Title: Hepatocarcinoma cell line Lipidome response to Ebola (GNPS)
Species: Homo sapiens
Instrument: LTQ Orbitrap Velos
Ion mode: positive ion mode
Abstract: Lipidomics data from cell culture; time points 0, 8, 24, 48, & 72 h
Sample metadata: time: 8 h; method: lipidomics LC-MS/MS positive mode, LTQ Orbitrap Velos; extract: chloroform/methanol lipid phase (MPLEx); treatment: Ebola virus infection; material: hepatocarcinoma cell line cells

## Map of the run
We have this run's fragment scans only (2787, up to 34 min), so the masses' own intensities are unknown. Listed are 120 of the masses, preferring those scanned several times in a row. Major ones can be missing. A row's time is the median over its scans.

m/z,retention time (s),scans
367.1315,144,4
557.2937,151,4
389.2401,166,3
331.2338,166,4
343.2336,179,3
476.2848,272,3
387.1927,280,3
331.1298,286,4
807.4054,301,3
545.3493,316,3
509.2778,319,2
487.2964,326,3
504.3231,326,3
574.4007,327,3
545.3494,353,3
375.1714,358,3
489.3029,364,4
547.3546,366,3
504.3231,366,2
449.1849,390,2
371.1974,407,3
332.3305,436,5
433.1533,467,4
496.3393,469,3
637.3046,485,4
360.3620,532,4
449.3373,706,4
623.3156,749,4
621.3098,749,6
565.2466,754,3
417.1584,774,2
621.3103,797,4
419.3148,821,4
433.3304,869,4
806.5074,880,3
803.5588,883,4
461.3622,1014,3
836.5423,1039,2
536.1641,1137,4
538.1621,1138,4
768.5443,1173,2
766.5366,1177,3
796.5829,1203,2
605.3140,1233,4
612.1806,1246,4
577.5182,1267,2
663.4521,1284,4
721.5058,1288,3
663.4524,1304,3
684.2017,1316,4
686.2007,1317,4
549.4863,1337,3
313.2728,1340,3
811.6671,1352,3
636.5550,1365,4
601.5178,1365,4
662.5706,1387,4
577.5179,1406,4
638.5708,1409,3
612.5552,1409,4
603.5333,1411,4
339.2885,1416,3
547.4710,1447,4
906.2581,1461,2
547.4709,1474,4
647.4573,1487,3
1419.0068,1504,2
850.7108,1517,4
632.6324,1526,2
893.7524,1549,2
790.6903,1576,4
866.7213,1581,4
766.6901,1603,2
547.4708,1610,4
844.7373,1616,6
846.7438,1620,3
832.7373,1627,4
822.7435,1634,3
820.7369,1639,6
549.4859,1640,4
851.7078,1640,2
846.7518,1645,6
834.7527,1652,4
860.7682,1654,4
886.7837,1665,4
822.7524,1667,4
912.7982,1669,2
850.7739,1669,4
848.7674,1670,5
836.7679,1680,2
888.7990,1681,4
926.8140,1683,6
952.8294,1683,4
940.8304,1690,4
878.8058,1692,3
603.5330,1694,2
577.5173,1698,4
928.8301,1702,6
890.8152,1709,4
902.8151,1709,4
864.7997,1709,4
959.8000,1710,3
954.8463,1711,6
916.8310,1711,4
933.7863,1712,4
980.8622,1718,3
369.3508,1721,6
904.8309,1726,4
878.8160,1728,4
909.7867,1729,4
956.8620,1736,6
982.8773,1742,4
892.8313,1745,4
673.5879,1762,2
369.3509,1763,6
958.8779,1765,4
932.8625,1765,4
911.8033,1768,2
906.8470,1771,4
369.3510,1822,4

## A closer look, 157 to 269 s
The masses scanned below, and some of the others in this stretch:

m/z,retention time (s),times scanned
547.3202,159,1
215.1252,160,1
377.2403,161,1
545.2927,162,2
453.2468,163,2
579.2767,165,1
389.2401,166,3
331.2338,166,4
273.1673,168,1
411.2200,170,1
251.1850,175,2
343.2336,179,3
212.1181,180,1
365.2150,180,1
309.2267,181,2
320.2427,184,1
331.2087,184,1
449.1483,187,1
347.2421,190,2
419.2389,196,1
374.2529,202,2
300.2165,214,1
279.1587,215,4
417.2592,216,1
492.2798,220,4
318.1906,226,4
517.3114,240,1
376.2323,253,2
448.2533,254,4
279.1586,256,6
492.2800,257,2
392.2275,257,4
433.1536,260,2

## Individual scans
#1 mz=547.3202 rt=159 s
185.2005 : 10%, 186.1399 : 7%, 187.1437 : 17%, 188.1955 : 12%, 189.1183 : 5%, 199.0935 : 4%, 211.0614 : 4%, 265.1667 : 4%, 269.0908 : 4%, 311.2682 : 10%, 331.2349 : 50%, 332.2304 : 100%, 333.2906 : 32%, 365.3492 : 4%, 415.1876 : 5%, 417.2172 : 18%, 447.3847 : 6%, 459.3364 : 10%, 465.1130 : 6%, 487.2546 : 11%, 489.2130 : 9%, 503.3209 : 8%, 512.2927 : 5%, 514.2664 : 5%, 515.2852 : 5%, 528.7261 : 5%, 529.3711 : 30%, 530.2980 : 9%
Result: Ranked ion formulas (unconfirmed): C26H47N2O10+ 0.09.

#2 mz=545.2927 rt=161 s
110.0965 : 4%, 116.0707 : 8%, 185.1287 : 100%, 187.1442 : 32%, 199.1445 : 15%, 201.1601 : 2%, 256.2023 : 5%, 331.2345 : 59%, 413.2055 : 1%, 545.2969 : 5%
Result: Low-mass fragments fit 116.0707 C5H10NO2+.

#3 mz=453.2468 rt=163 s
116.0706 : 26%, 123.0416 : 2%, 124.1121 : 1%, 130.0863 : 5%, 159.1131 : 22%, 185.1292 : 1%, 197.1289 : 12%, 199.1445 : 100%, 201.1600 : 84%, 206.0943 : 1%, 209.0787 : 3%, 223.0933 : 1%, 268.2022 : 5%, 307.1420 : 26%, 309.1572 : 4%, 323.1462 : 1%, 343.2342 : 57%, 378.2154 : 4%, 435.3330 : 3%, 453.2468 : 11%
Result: Low-mass fragments fit 159.1131 C7H15N2O2+, 116.0706 C5H10NO2+.

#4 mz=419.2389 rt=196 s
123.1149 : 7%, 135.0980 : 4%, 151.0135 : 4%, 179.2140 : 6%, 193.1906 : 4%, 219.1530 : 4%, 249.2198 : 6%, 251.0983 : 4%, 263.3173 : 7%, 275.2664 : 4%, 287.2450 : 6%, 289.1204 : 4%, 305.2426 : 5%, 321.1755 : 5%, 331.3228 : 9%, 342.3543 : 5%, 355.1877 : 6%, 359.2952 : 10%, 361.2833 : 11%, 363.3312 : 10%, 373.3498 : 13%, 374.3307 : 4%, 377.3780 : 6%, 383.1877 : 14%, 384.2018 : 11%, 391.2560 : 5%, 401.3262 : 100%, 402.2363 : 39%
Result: Best ion formula, uncertain: C22H36NaO6+. Much of the strong signal is not assigned to this ion.

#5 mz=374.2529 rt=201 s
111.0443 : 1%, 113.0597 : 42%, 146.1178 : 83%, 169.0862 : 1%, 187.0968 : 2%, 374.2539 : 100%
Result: Precursor ion composition C19H36NO6+; no structure assigned.
Fragment ions:
  m/z 113.0597 C6H9O2+
  m/z 146.1178 C7H16NO2+
  m/z 374.2539 C19H36NO6+ (precursor)

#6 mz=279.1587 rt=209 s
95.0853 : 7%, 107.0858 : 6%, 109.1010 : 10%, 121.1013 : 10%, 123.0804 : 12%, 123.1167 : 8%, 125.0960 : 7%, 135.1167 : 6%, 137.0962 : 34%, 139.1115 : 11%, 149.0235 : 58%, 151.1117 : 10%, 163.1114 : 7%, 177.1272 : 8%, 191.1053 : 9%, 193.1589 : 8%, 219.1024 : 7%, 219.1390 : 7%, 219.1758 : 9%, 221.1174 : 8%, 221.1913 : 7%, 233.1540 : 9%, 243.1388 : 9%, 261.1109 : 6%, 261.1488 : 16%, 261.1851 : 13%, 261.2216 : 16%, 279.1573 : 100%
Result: Ion formula C16H23O4+; adduct and structure open. Likely class: Benzene and substituted derivatives.
Fragment ions:
  m/z 95.0853 C7H11+ (C9H12O4 lost)
  m/z 107.0858 C8H11+ (C8H12O4 lost)
  m/z 109.1010 C8H13+ (C8H10O4 lost)
  m/z 121.1013 C9H13+ (C7H10O4 lost)
  m/z 123.0804 C8H11O+ (C8H12O3 lost)
  m/z 123.1167 C9H15+ (C7H8O4 lost)
  m/z 125.0960 C8H13O+ (C8H10O3 lost)
  m/z 135.1167 C10H15+ (C6H8O4 lost)
  m/z 137.0962 C9H13O+ (C7H10O3 lost)
  m/z 139.1115 C9H15O+ (C7H8O3 lost)
  m/z 149.0235 C8H5O3+ (C8H18O lost)
  m/z 151.1117 C10H15O+ (C6H8O3 lost)
  m/z 163.1114 C11H15O+ (C5H8O3 lost)
  m/z 177.1272 C12H17O+ (C4H6O3 lost)
  m/z 193.1589 C13H21O+ (C3H2O3 lost)
  m/z 219.1024 C13H15O3+ (C3H8O lost)
  m/z 219.1390 C14H19O2+ (C2H4O2 lost)
  m/z 221.1174 C13H17O3+ (C3H6O lost)
  m/z 233.1540 C15H21O2+ (CH2O2 lost)
  m/z 243.1388 C16H19O2+ (2 H2O lost)
  m/z 261.1488 C16H21O3+ (H2O lost)
  m/z 279.1573 C16H23O4+ (precursor)

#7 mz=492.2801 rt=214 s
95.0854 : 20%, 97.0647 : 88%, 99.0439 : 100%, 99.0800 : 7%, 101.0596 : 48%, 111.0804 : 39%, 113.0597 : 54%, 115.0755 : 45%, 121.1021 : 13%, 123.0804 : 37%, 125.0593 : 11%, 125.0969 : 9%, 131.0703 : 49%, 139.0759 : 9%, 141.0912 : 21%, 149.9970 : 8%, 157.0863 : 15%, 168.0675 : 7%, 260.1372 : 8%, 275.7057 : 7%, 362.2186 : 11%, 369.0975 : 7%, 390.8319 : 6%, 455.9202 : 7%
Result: Ion formula C23H42NO10+; adduct and structure open.
Fragment ions:
  m/z 95.0854 C7H11+
  m/z 97.0647 C6H9O+
  m/z 99.0439 C5H7O2+
  m/z 99.0800 C6H11O+
  m/z 101.0596 C5H9O2+
  m/z 111.0804 C7H11O+
  m/z 113.0597 C6H9O2+
  m/z 115.0755 C6H11O2+
  m/z 121.1021 C9H13+
  m/z 123.0804 C8H11O+
  m/z 125.0593 C7H9O2+
  m/z 125.0969 C8H13O+
  m/z 131.0703 C6H11O3+
  m/z 139.0759 C8H11O2+
  m/z 141.0912 C8H13O2+
  m/z 157.0863 C8H13O3+
  m/z 362.2186 C17H32NO7+ (C6H10O3 lost)

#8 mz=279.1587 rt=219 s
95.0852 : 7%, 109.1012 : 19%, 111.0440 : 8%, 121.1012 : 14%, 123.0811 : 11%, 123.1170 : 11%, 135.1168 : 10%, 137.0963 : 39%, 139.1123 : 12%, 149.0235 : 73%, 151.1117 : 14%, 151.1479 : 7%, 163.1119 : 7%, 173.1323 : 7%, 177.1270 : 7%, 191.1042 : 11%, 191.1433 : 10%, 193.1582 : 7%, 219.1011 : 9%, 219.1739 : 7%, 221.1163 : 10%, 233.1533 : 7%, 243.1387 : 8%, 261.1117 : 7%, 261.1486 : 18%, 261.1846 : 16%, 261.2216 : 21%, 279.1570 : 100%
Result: Ion formula C16H23O4+; adduct and structure open. Likely class: Benzene and substituted derivatives.
Fragment ions:
  m/z 95.0852 C7H11+ (C9H12O4 lost)
  m/z 109.1012 C8H13+ (C8H10O4 lost)
  m/z 111.0440 C6H7O2+ (C10H16O2 lost)
  m/z 121.1012 C9H13+ (C7H10O4 lost)
  m/z 123.0811 C8H11O+ (C8H12O3 lost)
  m/z 123.1170 C9H15+ (C7H8O4 lost)
  m/z 135.1168 C10H15+ (C6H8O4 lost)
  m/z 137.0963 C9H13O+ (C7H10O3 lost)
  m/z 139.1123 C9H15O+ (C7H8O3 lost)
  m/z 149.0235 C8H5O3+ (C8H18O lost)
  m/z 151.1117 C10H15O+ (C6H8O3 lost)
  m/z 151.1479 C11H19+ (C5H4O4 lost)
  m/z 163.1119 C11H15O+ (C5H8O3 lost)
  m/z 173.1323 C13H17+ (C3H6O4 lost)
  m/z 177.1270 C12H17O+ (C4H6O3 lost)
  m/z 191.1433 C13H19O+ (C3H4O3 lost)
  m/z 193.1582 C13H21O+ (C3H2O3 lost)
  m/z 219.1011 C13H15O3+ (C3H8O lost)
  m/z 233.1533 C15H21O2+ (CH2O2 lost)
  m/z 243.1387 C16H19O2+ (2 H2O lost)
  m/z 261.1486 C16H21O3+ (H2O lost)
  m/z 279.1570 C16H23O4+ (precursor)

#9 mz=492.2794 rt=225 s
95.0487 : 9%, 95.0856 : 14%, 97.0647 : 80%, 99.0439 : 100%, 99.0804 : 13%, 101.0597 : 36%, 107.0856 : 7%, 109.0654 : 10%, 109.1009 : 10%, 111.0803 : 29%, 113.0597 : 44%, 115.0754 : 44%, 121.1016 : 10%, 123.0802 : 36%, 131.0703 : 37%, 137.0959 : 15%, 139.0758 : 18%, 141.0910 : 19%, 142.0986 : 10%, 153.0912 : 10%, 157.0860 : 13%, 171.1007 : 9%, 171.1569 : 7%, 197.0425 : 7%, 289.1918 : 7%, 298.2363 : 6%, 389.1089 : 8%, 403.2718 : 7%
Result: Ion formula C23H42NO10+; adduct and structure open.
Fragment ions:
  m/z 95.0487 C6H7O+
  m/z 95.0856 C7H11+
  m/z 97.0647 C6H9O+
  m/z 99.0439 C5H7O2+
  m/z 99.0804 C6H11O+
  m/z 101.0597 C5H9O2+
  m/z 107.0856 C8H11+
  m/z 109.0654 C7H9O+
  m/z 109.1009 C8H13+
  m/z 111.0803 C7H11O+
  m/z 113.0597 C6H9O2+
  m/z 115.0754 C6H11O2+
  m/z 121.1016 C9H13+
  m/z 123.0802 C8H11O+
  m/z 131.0703 C6H11O3+
  m/z 137.0959 C9H13O+
  m/z 139.0758 C8H11O2+
  m/z 141.0910 C8H13O2+
  m/z 153.0912 C9H13O2+
  m/z 157.0860 C8H13O3+
  m/z 171.1007 C9H15O3+

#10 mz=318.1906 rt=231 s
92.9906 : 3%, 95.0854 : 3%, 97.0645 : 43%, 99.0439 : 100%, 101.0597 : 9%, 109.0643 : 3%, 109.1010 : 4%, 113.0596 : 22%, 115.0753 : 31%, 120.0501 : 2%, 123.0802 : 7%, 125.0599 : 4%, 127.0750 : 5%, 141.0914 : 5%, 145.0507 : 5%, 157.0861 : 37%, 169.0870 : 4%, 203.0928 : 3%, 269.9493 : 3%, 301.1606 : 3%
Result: Ion formula C15H28NO6+; adduct and structure open.
Fragment ions:
  m/z 97.0645 C6H9O+
  m/z 99.0439 C5H7O2+
  m/z 101.0597 C5H9O2+
  m/z 109.1010 C8H13+
  m/z 113.0596 C6H9O2+
  m/z 115.0753 C6H11O2+
  m/z 123.0802 C8H11O+ (C7H17NO5 lost)
  m/z 125.0599 C7H9O2+ (C8H19NO4 lost)
  m/z 127.0750 C7H11O2+ (C8H17NO4 lost)
  m/z 141.0914 C8H13O2+ (C7H15NO4 lost)
  m/z 157.0861 C8H13O3+ (C7H15NO3 lost)

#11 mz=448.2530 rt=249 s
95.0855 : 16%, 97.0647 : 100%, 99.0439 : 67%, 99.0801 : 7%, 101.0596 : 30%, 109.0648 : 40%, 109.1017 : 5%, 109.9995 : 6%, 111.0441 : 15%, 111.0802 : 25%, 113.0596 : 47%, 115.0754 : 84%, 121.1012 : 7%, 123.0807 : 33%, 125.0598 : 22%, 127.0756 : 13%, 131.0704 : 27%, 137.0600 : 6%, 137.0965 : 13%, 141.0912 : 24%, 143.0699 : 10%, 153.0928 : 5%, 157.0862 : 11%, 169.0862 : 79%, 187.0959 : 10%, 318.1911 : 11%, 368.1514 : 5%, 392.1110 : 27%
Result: Best ion formula, uncertain: C21H38NO9+.
Fragment ions:
  m/z 95.0855 C7H11+
  m/z 97.0647 C6H9O+
  m/z 99.0439 C5H7O2+
  m/z 99.0801 C6H11O+
  m/z 101.0596 C5H9O2+
  m/z 109.0648 C7H9O+
  m/z 109.1017 C8H13+
  m/z 111.0441 C6H7O2+
  m/z 111.0802 C7H11O+
  m/z 113.0596 C6H9O2+
  m/z 115.0754 C6H11O2+
  m/z 121.1012 C9H13+
  m/z 123.0807 C8H11O+
  m/z 125.0598 C7H9O2+
  m/z 127.0756 C7H11O2+
  m/z 131.0704 C6H11O3+
  m/z 137.0600 C8H9O2+
  m/z 137.0965 C9H13O+
  m/z 141.0912 C8H13O2+
  m/z 143.0699 C7H11O3+
  m/z 157.0862 C8H13O3+
  m/z 169.0862 C9H13O3+
  m/z 187.0959 C9H15O4+
  m/z 318.1911 C15H28NO6+ (C6H10O3 lost)

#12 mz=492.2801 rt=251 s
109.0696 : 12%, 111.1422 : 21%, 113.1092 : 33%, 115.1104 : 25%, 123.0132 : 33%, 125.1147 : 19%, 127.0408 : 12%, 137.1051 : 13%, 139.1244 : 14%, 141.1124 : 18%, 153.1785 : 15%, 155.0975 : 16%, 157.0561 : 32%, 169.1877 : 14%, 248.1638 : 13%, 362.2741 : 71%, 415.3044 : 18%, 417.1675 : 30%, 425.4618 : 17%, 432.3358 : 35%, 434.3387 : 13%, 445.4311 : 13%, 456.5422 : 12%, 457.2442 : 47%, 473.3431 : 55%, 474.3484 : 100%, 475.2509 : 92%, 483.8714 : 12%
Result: Best ion formula, uncertain: C23H42NO10+. This scan alone may not settle the call. Much of the strong signal is not assigned to this ion.

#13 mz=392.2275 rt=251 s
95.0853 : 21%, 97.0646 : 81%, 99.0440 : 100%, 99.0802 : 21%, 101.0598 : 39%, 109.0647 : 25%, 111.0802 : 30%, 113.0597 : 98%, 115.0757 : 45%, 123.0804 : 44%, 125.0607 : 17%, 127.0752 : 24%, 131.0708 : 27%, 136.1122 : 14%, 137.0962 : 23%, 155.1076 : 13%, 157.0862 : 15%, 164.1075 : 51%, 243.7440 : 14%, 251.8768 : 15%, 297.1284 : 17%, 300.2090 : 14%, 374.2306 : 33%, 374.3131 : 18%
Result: Best ion formula, uncertain: C18H34NO8+.
Fragment ions:
  m/z 95.0853 C7H11+
  m/z 97.0646 C6H9O+
  m/z 99.0440 C5H7O2+
  m/z 99.0802 C6H11O+
  m/z 101.0598 C5H9O2+
  m/z 109.0647 C7H9O+
  m/z 111.0802 C7H11O+
  m/z 113.0597 C6H9O2+
  m/z 115.0757 C6H11O2+
  m/z 123.0804 C8H11O+
  m/z 125.0607 C7H9O2+
  m/z 127.0752 C7H11O2+
  m/z 131.0708 C6H11O3+
  m/z 137.0962 C9H13O+
  m/z 155.1076 C9H15O2+
  m/z 157.0862 C8H13O3+
  m/z 164.1075 C10H14NO+

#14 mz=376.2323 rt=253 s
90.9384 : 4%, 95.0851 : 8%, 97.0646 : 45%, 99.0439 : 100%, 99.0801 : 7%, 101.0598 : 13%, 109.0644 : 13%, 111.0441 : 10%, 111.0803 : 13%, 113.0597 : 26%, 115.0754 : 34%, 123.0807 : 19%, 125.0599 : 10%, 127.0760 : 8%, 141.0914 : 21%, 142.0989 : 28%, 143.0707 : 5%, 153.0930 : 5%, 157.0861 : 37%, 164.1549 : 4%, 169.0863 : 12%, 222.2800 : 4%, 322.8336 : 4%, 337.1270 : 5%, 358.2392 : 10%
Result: Best ion formula, uncertain: C18H34NO7+. This scan alone may not settle the call.
Fragment ions:
  m/z 95.0851 C7H11+
  m/z 97.0646 C6H9O+
  m/z 99.0439 C5H7O2+
  m/z 99.0801 C6H11O+
  m/z 101.0598 C5H9O2+
  m/z 109.0644 C7H9O+
  m/z 111.0441 C6H7O2+
  m/z 111.0803 C7H11O+
  m/z 113.0597 C6H9O2+
  m/z 115.0754 C6H11O2+
  m/z 123.0807 C8H11O+
  m/z 125.0599 C7H9O2+
  m/z 127.0760 C7H11O2+
  m/z 141.0914 C8H13O2+
  m/z 143.0707 C7H11O3+
  m/z 157.0861 C8H13O3+
  m/z 169.0863 C9H13O3+

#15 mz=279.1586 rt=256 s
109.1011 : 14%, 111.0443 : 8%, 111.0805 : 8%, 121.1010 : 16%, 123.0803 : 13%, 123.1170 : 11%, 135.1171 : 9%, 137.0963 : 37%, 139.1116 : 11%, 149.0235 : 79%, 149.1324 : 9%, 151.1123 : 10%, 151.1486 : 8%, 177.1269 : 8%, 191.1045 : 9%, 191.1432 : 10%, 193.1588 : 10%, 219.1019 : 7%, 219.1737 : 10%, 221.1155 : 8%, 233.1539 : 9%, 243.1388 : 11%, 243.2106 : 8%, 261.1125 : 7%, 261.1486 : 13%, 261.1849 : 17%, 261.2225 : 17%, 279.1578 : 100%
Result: Ion formula C16H23O4+; adduct and structure open. Likely class: Benzene and substituted derivatives.
Fragment ions:
  m/z 109.1011 C8H13+ (C8H10O4 lost)
  m/z 111.0443 C6H7O2+ (C10H16O2 lost)
  m/z 111.0805 C7H11O+ (C9H12O3 lost)
  m/z 121.1010 C9H13+ (C7H10O4 lost)
  m/z 123.0803 C8H11O+ (C8H12O3 lost)
  m/z 123.1170 C9H15+ (C7H8O4 lost)
  m/z 135.1171 C10H15+ (C6H8O4 lost)
  m/z 137.0963 C9H13O+ (C7H10O3 lost)
  m/z 139.1116 C9H15O+ (C7H8O3 lost)
  m/z 149.0235 C8H5O3+ (C8H18O lost)
  m/z 149.1324 C11H17+ (C5H6O4 lost)
  m/z 151.1123 C10H15O+ (C6H8O3 lost)
  m/z 151.1486 C11H19+ (C5H4O4 lost)
  m/z 177.1269 C12H17O+ (C4H6O3 lost)
  m/z 191.1432 C13H19O+ (C3H4O3 lost)
  m/z 193.1588 C13H21O+ (C3H2O3 lost)
  m/z 219.1019 C13H15O3+ (C3H8O lost)
  m/z 233.1539 C15H21O2+ (CH2O2 lost)
  m/z 243.1388 C16H19O2+ (2 H2O lost)
  m/z 261.1486 C16H21O3+ (H2O lost)
  m/z 279.1578 C16H23O4+ (precursor)

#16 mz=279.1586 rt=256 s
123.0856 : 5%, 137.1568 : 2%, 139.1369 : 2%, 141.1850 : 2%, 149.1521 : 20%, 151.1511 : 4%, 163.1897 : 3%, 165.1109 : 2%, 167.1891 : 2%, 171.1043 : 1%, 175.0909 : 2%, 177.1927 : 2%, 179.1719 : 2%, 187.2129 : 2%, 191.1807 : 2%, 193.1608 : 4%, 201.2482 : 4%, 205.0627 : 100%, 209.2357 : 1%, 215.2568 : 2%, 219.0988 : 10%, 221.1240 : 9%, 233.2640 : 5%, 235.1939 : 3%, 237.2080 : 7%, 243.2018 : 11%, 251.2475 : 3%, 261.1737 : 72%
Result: Ion formula C16H23O4+; adduct and structure open. This scan alone may not settle the call. Much of the strong signal is not assigned to this ion.

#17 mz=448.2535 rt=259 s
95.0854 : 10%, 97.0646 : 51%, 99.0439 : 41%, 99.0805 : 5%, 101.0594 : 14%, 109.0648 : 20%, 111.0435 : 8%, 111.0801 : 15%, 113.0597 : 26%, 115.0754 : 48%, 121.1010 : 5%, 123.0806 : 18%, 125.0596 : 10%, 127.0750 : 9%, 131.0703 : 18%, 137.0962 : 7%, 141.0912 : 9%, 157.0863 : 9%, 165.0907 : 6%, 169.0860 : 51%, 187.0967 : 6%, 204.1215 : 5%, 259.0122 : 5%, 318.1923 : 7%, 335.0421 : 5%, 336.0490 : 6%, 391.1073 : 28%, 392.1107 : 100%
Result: Low-mass fragments fit 157.0863 C8H13O3+, 141.0912 C8H13O2+, 137.0962 C9H13O+, 131.0703 C6H11O3+, 125.0596 C7H9O2+, 123.0806 C8H11O+, 121.1010 C9H13+, 115.0754 C6H11O2+, 113.0597 C6H9O2+, 109.0648 C7H9O+, 101.0594 C5H9O2+, 99.0805 C6H11O+, 99.0439 C5H7O2+, 97.0646 C6H9O+, 95.0854 C7H11+.

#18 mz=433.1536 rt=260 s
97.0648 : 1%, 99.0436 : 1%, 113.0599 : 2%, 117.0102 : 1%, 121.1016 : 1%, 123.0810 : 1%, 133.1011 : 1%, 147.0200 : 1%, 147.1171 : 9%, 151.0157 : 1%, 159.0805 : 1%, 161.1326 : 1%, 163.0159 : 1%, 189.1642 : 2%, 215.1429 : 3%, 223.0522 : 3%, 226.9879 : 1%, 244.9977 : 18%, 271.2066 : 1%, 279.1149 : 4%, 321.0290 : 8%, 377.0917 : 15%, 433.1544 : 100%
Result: Mass differences fit C4H8 to 377.0917. Low-mass fragments fit 161.1326 C12H17+, 147.1171 C11H15+, 113.0599 C6H9O2+.

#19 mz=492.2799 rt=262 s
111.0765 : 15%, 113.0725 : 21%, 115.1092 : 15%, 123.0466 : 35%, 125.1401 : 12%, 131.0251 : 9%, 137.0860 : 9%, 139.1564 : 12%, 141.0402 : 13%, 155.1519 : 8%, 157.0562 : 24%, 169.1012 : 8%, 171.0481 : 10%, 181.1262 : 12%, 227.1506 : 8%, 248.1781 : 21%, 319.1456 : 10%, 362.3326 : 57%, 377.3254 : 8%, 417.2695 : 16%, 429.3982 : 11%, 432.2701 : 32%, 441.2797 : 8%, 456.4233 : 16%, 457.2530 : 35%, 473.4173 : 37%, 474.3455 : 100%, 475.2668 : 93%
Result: Ion formula C23H42NO10+; adduct and structure open. This scan alone may not settle the call. Much of the strong signal is not assigned to this ion.

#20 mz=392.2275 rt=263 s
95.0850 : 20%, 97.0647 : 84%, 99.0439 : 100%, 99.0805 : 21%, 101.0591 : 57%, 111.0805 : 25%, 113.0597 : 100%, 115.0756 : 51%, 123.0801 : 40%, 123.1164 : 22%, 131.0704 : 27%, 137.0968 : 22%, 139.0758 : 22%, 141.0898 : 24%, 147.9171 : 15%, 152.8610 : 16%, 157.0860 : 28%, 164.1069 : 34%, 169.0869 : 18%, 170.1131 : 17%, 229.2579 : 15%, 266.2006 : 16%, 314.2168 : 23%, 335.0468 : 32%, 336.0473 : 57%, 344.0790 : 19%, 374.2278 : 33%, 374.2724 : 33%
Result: Best ion formula, uncertain: C18H34NO8+. This scan alone may not settle the call.
Fragment ions:
  m/z 95.0850 C7H11+
  m/z 97.0647 C6H9O+
  m/z 99.0439 C5H7O2+
  m/z 99.0805 C6H11O+
  m/z 101.0591 C5H9O2+
  m/z 111.0805 C7H11O+
  m/z 113.0597 C6H9O2+
  m/z 115.0756 C6H11O2+
  m/z 123.0801 C8H11O+
  m/z 123.1164 C9H15+
  m/z 131.0704 C6H11O3+
  m/z 137.0968 C9H13O+
  m/z 139.0758 C8H11O2+
  m/z 157.0860 C8H13O3+
  m/z 164.1069 C10H14NO+
  m/z 169.0869 C9H13O3+

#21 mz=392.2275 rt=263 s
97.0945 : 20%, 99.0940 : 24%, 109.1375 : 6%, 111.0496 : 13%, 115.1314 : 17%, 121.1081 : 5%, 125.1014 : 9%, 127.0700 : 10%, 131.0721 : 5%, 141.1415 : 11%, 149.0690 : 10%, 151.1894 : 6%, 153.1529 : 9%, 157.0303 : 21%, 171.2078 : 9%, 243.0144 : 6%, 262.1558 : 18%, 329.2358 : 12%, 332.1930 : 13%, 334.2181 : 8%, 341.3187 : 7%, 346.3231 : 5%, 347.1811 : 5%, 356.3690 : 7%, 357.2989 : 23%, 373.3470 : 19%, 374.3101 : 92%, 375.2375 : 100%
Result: Best ion formula, uncertain: C18H34NO8+. This scan alone may not settle the call. Much of the strong signal is not assigned to this ion.

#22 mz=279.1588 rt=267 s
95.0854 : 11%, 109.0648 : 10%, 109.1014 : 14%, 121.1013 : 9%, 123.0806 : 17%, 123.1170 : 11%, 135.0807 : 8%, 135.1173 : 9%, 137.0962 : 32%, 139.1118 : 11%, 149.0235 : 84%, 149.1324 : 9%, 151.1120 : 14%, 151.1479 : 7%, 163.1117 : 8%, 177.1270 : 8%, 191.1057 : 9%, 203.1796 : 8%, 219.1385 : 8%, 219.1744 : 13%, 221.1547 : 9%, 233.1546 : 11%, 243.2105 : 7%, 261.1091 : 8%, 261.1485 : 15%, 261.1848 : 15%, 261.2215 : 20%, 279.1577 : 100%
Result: Ion formula C16H23O4+; adduct and structure open. Likely class: Benzene and substituted derivatives.
Fragment ions:
  m/z 95.0854 C7H11+ (C9H12O4 lost)
  m/z 109.0648 C7H9O+ (C9H14O3 lost)
  m/z 109.1014 C8H13+ (C8H10O4 lost)
  m/z 121.1013 C9H13+ (C7H10O4 lost)
  m/z 123.0806 C8H11O+ (C8H12O3 lost)
  m/z 123.1170 C9H15+ (C7H8O4 lost)
  m/z 135.0807 C9H11O+ (C7H12O3 lost)
  m/z 135.1173 C10H15+ (C6H8O4 lost)
  m/z 137.0962 C9H13O+ (C7H10O3 lost)
  m/z 139.1118 C9H15O+ (C7H8O3 lost)
  m/z 149.0235 C8H5O3+ (C8H18O lost)
  m/z 149.1324 C11H17+ (C5H6O4 lost)
  m/z 151.1120 C10H15O+ (C6H8O3 lost)
  m/z 151.1479 C11H19+ (C5H4O4 lost)
  m/z 163.1117 C11H15O+ (C5H8O3 lost)
  m/z 177.1270 C12H17O+ (C4H6O3 lost)
  m/z 191.1057 C12H15O2+ (C4H8O2 lost)
  m/z 219.1385 C14H19O2+ (C2H4O2 lost)
  m/z 233.1546 C15H21O2+ (CH2O2 lost)
  m/z 261.1485 C16H21O3+ (H2O lost)
  m/z 279.1577 C16H23O4+ (precursor)

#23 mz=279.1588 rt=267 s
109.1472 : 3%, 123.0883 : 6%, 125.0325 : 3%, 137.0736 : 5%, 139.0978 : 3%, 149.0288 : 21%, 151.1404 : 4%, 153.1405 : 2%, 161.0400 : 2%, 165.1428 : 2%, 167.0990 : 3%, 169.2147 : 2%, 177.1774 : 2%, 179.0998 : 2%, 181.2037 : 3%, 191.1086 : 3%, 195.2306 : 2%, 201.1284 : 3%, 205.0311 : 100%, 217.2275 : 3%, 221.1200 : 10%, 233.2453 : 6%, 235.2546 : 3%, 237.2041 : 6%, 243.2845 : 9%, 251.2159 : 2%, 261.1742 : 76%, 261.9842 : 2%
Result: Ion formula C16H23O4+; adduct and structure open. This scan alone may not settle the call. Much of the strong signal is not assigned to this ion.

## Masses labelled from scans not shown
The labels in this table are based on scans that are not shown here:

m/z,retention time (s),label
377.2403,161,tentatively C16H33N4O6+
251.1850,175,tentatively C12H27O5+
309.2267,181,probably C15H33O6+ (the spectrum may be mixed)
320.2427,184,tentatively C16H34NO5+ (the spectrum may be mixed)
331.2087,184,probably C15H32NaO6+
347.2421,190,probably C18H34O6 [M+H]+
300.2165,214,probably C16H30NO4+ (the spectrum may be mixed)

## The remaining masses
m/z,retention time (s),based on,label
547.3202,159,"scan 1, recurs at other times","no label (perhaps background, or a peak's tail)"
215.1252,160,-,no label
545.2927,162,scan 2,no label
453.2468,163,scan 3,no label
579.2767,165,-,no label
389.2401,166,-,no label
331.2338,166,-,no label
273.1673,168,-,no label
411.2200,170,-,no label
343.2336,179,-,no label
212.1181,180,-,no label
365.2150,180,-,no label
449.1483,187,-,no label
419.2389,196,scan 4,tentatively C22H36NaO6+ (the spectrum may be mixed)
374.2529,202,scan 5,C19H36NO6+
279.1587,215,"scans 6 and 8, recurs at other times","C16H23O4+ (perhaps background, or a peak's tail)"
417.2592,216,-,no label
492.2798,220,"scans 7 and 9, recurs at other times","C23H42NO10+ (perhaps background, or a peak's tail)"
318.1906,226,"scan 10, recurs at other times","C15H28NO6+ (perhaps background, or a peak's tail)"
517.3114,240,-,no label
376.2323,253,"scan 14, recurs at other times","tentatively C18H34NO7+ (perhaps background, or a peak's tail)"
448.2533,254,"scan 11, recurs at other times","tentatively C21H38NO9+ (perhaps background, or a peak's tail)"
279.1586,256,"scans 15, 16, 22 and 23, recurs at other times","C16H23O4+ (perhaps background, or a peak's tail)"
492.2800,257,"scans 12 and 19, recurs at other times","tentatively C23H42NO10+ (the spectrum may be mixed) (perhaps background, or a peak's tail)"
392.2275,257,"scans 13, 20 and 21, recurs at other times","tentatively C18H34NO8+ (perhaps background, or a peak's tail)"
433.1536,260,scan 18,no label